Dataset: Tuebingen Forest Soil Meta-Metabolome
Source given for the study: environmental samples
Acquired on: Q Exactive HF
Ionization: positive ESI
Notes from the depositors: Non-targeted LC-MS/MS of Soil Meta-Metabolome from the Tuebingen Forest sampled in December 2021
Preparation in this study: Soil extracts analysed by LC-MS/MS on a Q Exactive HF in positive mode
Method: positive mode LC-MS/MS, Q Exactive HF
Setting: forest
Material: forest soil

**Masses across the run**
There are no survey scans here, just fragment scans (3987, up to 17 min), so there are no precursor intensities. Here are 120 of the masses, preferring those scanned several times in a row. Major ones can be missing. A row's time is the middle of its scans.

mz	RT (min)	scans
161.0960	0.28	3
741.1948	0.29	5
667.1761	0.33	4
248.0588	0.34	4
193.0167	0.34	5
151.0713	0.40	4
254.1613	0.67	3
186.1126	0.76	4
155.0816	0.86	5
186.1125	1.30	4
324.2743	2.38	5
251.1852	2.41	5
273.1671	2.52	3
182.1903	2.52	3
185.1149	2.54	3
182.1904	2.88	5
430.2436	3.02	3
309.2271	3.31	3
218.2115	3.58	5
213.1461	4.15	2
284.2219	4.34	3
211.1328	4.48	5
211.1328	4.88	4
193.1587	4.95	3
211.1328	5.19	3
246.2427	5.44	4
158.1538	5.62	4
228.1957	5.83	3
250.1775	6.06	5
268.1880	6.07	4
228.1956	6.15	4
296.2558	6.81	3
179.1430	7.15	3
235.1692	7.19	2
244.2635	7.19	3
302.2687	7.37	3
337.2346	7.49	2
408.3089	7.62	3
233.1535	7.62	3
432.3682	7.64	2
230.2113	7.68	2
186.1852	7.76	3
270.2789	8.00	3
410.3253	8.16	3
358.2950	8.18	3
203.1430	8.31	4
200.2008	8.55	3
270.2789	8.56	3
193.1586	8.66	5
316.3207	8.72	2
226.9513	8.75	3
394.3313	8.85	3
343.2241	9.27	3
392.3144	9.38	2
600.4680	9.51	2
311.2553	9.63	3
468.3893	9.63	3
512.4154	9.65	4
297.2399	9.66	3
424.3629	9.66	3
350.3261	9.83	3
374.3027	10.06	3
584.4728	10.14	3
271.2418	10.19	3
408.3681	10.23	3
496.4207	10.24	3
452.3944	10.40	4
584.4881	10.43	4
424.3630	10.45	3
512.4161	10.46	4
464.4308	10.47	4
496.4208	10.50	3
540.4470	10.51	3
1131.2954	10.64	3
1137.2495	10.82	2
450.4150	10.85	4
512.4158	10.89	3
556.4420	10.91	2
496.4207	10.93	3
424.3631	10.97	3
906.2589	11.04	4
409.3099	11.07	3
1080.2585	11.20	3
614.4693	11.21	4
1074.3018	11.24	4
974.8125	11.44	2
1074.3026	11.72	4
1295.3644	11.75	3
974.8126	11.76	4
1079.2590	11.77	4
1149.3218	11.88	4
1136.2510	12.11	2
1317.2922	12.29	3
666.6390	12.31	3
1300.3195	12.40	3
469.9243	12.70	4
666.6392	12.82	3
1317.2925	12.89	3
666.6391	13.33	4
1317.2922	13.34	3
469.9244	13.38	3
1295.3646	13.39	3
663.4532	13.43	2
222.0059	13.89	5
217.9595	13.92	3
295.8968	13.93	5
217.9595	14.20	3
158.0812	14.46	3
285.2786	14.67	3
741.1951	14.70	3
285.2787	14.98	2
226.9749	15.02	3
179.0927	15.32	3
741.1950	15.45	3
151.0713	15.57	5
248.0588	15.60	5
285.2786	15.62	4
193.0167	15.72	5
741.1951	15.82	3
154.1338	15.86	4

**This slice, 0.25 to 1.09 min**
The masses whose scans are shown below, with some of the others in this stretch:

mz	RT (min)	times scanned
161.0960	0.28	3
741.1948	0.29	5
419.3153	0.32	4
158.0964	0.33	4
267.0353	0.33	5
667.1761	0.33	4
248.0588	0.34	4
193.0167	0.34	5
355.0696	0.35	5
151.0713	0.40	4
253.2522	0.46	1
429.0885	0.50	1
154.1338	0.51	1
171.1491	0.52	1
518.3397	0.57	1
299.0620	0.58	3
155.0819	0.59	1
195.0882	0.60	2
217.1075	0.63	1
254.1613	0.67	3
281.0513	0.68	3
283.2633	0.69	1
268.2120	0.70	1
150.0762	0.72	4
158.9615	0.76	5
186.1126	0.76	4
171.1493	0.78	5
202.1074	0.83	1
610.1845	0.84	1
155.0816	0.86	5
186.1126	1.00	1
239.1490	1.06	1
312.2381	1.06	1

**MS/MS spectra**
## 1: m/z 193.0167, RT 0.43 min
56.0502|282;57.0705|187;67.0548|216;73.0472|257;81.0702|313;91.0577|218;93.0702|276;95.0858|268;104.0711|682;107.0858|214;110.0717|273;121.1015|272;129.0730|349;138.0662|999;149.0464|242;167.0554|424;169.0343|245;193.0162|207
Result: Reads as inorganic or metal-containing ion. A better scan would help confirm this. Estimated probability 0.78.

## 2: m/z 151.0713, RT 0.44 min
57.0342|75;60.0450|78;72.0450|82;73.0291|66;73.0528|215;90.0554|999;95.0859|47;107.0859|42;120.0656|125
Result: Best ion formula, uncertain: C4H11N2O4+. Estimated probability 0.80.
Peak formulas, by exact mass: 90.0554 = C3H8NO2+ (loss of CH3NO2); 73.0291 = C3H5O2+ (loss of CH6N2O2); 72.0450 = C3H6NO+ (loss of CH5NO3); 60.0450 = C2H6NO+ (loss of C2H5NO3); 57.0342 = C3H5O+ (loss of CH6N2O3)

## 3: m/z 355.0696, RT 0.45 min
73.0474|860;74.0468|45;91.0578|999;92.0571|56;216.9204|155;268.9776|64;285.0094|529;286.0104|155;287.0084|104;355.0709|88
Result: Reads as siloxane background ion. Estimated probability 0.95.

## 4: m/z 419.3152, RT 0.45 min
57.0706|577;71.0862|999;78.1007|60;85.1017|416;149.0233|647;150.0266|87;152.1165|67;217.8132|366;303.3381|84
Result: Ion C26H43O4+, likely [M+H]+ of C26H42O4; structure open. Estimated probability 0.96.
Peak formulas, by exact mass: 149.0233 = C8H5O3+; 85.1017 = C6H13+; 71.0862 = C5H11+; 57.0706 = C4H9+

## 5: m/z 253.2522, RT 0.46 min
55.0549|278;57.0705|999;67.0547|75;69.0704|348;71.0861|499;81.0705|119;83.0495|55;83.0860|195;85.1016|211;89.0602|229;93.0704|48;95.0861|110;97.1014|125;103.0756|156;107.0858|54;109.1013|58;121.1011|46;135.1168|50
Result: The ion is C17H33O+. Estimated probability 1.00.
Peak formulas, by exact mass: 135.1168 = C10H15+; 121.1011 = C9H13+; 109.1013 = C8H13+; 107.0858 = C8H11+; 97.1014 = C7H13+; 95.0861 = C7H11+; 93.0704 = C7H9+; 85.1016 = C6H13+; 83.0860 = C6H11+; 83.0495 = C5H7O+; 81.0705 = C6H9+; 71.0861 = C5H11+; 69.0704 = C5H9+; 67.0547 = C5H7+; 57.0705 = C4H9+; 55.0549 = C4H7+

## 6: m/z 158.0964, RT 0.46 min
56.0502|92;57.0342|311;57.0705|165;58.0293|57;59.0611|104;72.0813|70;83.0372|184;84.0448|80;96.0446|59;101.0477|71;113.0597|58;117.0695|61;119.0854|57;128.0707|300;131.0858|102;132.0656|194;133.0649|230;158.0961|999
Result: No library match. No formula scored well. Precursor loses HCN to 131.0858. Small ions: 131.0858 C10H11+, 57.0705 C4H9+.

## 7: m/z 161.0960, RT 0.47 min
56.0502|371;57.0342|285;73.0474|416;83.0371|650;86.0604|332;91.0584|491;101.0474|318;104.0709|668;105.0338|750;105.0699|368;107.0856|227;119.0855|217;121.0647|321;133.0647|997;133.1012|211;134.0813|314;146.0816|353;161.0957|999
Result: Best ion formula, uncertain: C11H13O+.

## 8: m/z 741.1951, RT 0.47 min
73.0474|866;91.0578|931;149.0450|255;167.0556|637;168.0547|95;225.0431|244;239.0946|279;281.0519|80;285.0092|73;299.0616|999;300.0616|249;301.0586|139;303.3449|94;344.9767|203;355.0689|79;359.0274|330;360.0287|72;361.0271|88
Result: Reads as siloxane background ion. Estimated probability 0.95.

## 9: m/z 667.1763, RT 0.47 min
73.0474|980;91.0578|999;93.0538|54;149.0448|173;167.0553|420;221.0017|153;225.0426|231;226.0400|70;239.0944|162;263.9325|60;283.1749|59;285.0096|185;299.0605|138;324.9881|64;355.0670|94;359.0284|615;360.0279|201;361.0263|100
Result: Reads as siloxane background ion. Estimated probability 0.95.

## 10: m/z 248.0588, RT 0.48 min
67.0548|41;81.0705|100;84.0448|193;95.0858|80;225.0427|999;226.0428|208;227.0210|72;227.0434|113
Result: Reads as siloxane background ion. Estimated probability 0.95.

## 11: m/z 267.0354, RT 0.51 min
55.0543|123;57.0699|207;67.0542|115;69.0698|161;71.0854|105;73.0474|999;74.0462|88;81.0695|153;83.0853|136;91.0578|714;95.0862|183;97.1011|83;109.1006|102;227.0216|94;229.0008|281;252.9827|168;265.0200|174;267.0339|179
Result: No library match. No formula scored well. Small ions: 57.0699 C4H9+, 55.0543 C4H7+.

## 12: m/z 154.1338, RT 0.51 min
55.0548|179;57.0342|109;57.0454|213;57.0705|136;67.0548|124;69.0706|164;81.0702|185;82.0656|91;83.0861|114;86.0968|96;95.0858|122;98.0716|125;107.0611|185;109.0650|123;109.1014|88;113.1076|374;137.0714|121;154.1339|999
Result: The ion is C8H16N3+. Estimated probability 0.90.
Peak formulas, by exact mass: 154.1339 = C8H16N3+ precursor; 113.1076 = C6H13N2+ (loss of C2H3N); 98.0716 = C4H8N3+ (loss of C4H8); 95.0858 = C7H11+ (loss of CH5N3); 86.0968 = C5H12N+ (loss of C3H4N2); 83.0861 = C6H11+ (loss of C2H5N3); 82.0656 = C5H8N+ (loss of C3H8N2); 81.0702 = C6H9+ (loss of C2H7N3); 69.0706 = C5H9+ (loss of C3H7N3); 67.0548 = C5H7+ (loss of C3H9N3); 57.0705 = C4H9+ (loss of C4H7N3); 57.0454 = C2H5N2+ (loss of C6H11N); 55.0548 = C4H7+ (loss of C4H9N3)

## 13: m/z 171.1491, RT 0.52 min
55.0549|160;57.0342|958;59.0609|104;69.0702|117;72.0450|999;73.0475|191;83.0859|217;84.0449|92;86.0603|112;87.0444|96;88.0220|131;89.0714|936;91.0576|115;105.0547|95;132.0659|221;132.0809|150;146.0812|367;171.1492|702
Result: Ion C9H19N2O+, likely [M+H]+ of C9H18N2O; structure open. Estimated probability 0.75.
Peak formulas, by exact mass: 171.1492 = C9H19N2O+ precursor; 89.0714 = C3H9N2O+ (loss of C6H10); 86.0603 = C4H8NO+ (loss of C5H11N); 84.0449 = C4H6NO+ (loss of C5H13N); 83.0859 = C6H11+ (loss of C3H8N2O); 72.0450 = C3H6NO+ (loss of C6H13N); 69.0702 = C5H9+; 59.0609 = C2H7N2+; 57.0342 = C3H5O+; 55.0549 = C4H7+

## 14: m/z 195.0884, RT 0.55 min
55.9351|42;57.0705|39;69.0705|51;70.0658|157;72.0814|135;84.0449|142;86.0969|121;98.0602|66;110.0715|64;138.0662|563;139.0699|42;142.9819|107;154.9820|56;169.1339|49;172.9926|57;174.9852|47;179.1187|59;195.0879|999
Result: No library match. No formula scored well. Small ions: 138.0662 C6H8N3O+, 110.0715 C5H8N3+, 98.0602 C5H8NO+, 86.0969 C5H12N+, 84.0449 C4H6NO+, 72.0814 C4H10N+, 70.0658 C4H8N+, 69.0705 C5H9+.

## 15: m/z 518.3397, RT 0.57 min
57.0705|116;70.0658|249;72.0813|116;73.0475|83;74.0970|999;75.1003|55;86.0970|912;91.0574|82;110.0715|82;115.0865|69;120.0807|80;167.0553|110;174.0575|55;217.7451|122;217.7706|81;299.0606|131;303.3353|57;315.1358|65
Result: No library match. No formula scored well. Small ions: 120.0807 C8H10N+, 115.0865 C5H11N2O+, 110.0715 C5H8N3+, 86.0970 C5H12N+, 74.0970 C4H12N+, 72.0813 C4H10N+, 70.0658 C4H8N+, 57.0705 C4H9+.

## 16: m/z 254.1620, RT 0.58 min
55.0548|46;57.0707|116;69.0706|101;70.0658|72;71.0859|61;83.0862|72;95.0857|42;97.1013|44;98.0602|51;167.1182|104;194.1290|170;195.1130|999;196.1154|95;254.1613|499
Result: Tentatively Verpacamide A, NC(N)=NCCCC1NC(=O)C2CCCN2C1=O or a related isomer (C11H19N5O2, [M+H]+). Estimated probability 0.55.
Peak formulas, by exact mass: 254.1613 = C11H20N5O2+ precursor; 195.1130 = C10H15N2O2+ (loss of CH5N3); 194.1290 = C10H16N3O+ (loss of CH4N2O); 167.1182 = C9H15N2O+ (loss of C2H5N3O); 98.0602 = C5H8NO+; 97.1013 = C7H13+; 95.0857 = C7H11+; 83.0862 = C6H11+; 71.0859 = C5H11+; 70.0658 = C4H8N+; 69.0706 = C5H9+; 57.0707 = C4H9+; 55.0548 = C4H7+

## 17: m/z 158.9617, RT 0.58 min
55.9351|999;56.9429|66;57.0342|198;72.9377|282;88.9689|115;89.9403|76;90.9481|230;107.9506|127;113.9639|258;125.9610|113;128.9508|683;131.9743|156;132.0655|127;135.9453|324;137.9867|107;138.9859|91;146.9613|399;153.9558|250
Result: Reads as salt cluster ion. Estimated probability 0.80.

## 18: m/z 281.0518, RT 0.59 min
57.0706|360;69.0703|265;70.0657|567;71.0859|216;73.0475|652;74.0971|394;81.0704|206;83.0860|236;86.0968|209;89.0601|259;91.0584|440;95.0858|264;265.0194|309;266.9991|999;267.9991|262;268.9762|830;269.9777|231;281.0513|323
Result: Reads as magnesium adduct ion (MgC8H16NO6Cl+). Estimated probability 0.96.

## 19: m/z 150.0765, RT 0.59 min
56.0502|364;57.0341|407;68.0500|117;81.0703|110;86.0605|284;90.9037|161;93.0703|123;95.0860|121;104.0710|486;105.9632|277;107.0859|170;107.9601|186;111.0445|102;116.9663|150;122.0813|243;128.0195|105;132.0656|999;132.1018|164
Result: Ion C5H12NO4+, likely [M+H]+ of C5H11NO4; structure open. Estimated probability 0.90.
Peak formulas, by exact mass: 132.0656 = C5H10NO3+ (loss of H2O); 122.0813 = C4H12NO3+ (loss of CO); 104.0710 = C4H10NO2+ (loss of CH2O2); 86.0605 = C4H8NO+ (loss of CH2O2 + H2O); 68.0500 = C4H6N+; 57.0341 = C3H5O+ (loss of C2H7NO3); 56.0502 = C3H6N+ (loss of C2H6O4)

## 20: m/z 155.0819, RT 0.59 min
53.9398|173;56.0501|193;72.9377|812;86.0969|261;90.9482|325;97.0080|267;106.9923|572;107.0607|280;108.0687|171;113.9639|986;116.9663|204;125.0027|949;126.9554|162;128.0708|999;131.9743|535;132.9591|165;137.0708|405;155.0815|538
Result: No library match. No formula scored well. Precursor loses H2O to 137.0708, HCN to 128.0708. Small ions: 128.0708 C6H10NO2+, 107.0607 C6H7N2+, 56.0501 C3H6N+.

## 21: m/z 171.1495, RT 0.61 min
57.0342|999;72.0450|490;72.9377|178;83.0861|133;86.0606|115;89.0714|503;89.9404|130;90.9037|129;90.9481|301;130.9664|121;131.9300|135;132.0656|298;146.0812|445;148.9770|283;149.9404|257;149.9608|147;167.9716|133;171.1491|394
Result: Ion C9H19N2O+, likely [M+H]+ of C9H18N2O; structure open.

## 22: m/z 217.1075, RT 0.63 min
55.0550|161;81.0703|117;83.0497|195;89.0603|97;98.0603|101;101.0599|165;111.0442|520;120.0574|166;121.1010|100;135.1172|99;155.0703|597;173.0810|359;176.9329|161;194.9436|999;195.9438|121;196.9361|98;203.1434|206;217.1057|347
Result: Best ion formula, uncertain: C10H17O5+. The call may need more than this one scan. Estimated probability 0.63.
Peak formulas, by exact mass: 217.1057 = C10H17O5+ precursor; 173.0810 = C8H13O4+ (loss of C2H4O); 155.0703 = C8H11O3+ (loss of C2H6O2); 121.1010 = C9H13+ (loss of CH4O5); 120.0574 = C8H8O+•; 111.0442 = C6H7O2+; 101.0599 = C5H9O2+; 89.0603 = C4H9O2+; 83.0497 = C5H7O+; 81.0703 = C6H9+; 55.0550 = C4H7+
Possible structures for C10H16O5 [M+H]+ (probability): Lactone G (AA-DEG), O=C1CCCCC(=O)OCCOCCO1 (0.41); other (0.59)

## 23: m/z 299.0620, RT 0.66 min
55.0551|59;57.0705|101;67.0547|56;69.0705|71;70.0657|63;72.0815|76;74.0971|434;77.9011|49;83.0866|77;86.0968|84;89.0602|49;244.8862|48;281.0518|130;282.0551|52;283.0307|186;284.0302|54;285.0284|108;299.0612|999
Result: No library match. No formula scored well. Precursor loses H2O to 281.0518. Small ions: 89.0602 C4H9O2+, 86.0968 C5H12N+, 74.0971 C4H12N+, 70.0657 C4H8N+, 69.0705 C5H9+, 67.0547 C5H7+.

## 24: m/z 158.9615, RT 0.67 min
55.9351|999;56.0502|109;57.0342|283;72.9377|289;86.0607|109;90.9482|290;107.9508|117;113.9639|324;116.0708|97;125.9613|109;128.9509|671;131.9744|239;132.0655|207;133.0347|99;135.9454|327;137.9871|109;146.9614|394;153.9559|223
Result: Reads as salt cluster ion. Estimated probability 0.80.

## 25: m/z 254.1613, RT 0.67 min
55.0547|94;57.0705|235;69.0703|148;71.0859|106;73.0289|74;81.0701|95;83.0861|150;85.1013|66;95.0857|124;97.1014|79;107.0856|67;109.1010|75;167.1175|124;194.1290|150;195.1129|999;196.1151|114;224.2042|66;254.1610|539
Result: Ion C11H20N5O2+, likely [M+H]+ of C11H19N5O2; structure open. A better scan would help confirm this. Estimated probability 0.83.
Peak formulas, by exact mass: 254.1610 = C11H20N5O2+ precursor; 195.1129 = C10H15N2O2+ (loss of CH5N3); 194.1290 = C10H16N3O+ (loss of CH4N2O); 167.1175 = C9H15N2O+ (loss of C2H5N3O); 109.1010 = C8H13+; 107.0856 = C8H11+; 97.1014 = C7H13+; 95.0857 = C7H11+; 85.1013 = C6H13+; 83.0861 = C6H11+; 81.0701 = C6H9+; 73.0289 = C3H5O2+; 71.0859 = C5H11+; 69.0703 = C5H9+; 57.0705 = C4H9+; 55.0547 = C4H7+
Possible structures for C11H19N5O2 [M+H]+ (probability): Verpacamide A, NC(N)=NCCCC1NC(=O)C2CCCN2C1=O (0.48); other (0.52)

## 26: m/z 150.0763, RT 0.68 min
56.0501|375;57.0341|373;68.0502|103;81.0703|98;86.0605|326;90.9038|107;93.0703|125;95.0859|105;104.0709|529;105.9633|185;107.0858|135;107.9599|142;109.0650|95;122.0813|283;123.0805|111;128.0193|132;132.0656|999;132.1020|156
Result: Ion C5H12NO4+, likely [M+H]+ of C5H11NO4; structure open. Estimated probability 0.89.
Peak formulas, by exact mass: 132.0656 = C5H10NO3+ (loss of H2O); 122.0813 = C4H12NO3+ (loss of CO); 104.0709 = C4H10NO2+ (loss of CH2O2); 86.0605 = C4H8NO+ (loss of CH2O2 + H2O); 68.0502 = C4H6N+; 57.0341 = C3H5O+ (loss of C2H7NO3); 56.0501 = C3H6N+ (loss of C2H6O4)

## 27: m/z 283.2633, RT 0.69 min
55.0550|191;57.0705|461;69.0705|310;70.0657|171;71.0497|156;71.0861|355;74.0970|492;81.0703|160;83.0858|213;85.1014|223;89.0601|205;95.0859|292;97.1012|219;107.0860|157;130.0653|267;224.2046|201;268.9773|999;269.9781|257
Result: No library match. No formula scored well. Small ions: 97.1012 C7H13+, 95.0859 C7H11+, 89.0601 C4H9O2+, 85.1014 C6H13+, 83.0858 C6H11+, 81.0703 C6H9+, 74.0970 C4H12N+, 71.0861 C5H11+, 71.0497 C4H7O+, 70.0657 C4H8N+, 69.0705 C5H9+.

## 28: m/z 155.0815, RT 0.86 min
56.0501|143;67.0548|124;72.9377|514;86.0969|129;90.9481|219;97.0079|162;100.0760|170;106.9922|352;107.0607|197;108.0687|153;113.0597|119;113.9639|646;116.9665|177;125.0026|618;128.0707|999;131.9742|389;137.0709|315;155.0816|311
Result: Ion C7H11N2O2+, likely [M+H]+ of C7H10N2O2; structure open. Some main peaks are unassigned, so the spectrum may be mixed.

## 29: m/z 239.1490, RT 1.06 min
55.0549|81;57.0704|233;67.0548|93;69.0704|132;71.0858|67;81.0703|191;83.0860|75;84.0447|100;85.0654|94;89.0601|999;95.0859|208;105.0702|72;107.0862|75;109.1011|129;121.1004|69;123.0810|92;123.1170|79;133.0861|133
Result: The ion is C10H23O6+. Estimated probability 0.98.
Peak formulas, by exact mass: 133.0861 = C6H13O3+; 123.1170 = C9H15+; 123.0810 = C8H11O+; 109.1011 = C8H13+; 107.0862 = C8H11+; 105.0702 = C8H9+; 95.0859 = C7H11+; 89.0601 = C4H9O2+; 85.0654 = C5H9O+; 83.0860 = C6H11+; 81.0703 = C6H9+; 71.0858 = C5H11+; 69.0704 = C5H9+; 67.0548 = C5H7+; 57.0704 = C4H9+; 55.0549 = C4H7+

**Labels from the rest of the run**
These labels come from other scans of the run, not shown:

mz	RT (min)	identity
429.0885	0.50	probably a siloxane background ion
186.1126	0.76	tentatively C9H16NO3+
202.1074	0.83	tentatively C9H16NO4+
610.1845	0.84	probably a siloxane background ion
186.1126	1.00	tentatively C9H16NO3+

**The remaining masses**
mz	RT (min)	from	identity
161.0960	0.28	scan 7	tentatively C11H13O+
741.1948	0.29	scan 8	probably a siloxane background ion
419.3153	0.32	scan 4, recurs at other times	probably C26H42O4 [M+H]+ (perhaps background, or a peak's tail)
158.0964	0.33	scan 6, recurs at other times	no label (perhaps background, or a peak's tail)
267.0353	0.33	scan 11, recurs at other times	no label (perhaps background, or a peak's tail)
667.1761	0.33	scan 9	probably a siloxane background ion
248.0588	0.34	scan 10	probably a siloxane background ion
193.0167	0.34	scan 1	probably an inorganic or metal-containing ion
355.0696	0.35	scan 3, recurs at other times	probably a siloxane background ion (perhaps background, or a peak's tail)
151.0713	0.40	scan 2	tentatively C4H11N2O4+
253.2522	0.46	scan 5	C17H33O+
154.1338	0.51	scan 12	C8H16N3+
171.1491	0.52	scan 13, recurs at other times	probably C9H18N2O [M+H]+ (perhaps background, or a peak's tail)
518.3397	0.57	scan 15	no label
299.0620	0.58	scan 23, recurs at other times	no label (perhaps background, or a peak's tail)
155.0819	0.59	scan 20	no label
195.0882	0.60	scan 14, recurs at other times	no label (perhaps background, or a peak's tail)
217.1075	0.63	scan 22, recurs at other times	tentatively C10H17O5+ (perhaps background, or a peak's tail)
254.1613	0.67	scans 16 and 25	tentatively Verpacamide A or an isomer, C11H19N5O2 [M+H]+
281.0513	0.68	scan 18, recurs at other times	probably a magnesium adduct ion (perhaps background, or a peak's tail)
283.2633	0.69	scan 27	no label
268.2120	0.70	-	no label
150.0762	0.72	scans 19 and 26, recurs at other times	probably C5H11NO4 [M+H]+ (perhaps background, or a peak's tail)
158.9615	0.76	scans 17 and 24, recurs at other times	probably a salt cluster ion (perhaps background, or a peak's tail)
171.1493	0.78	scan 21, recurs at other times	probably C9H18N2O [M+H]+ (perhaps background, or a peak's tail)
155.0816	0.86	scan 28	probably C7H10N2O2 [M+H]+ (the spectrum may be mixed)
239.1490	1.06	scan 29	C10H23O6+
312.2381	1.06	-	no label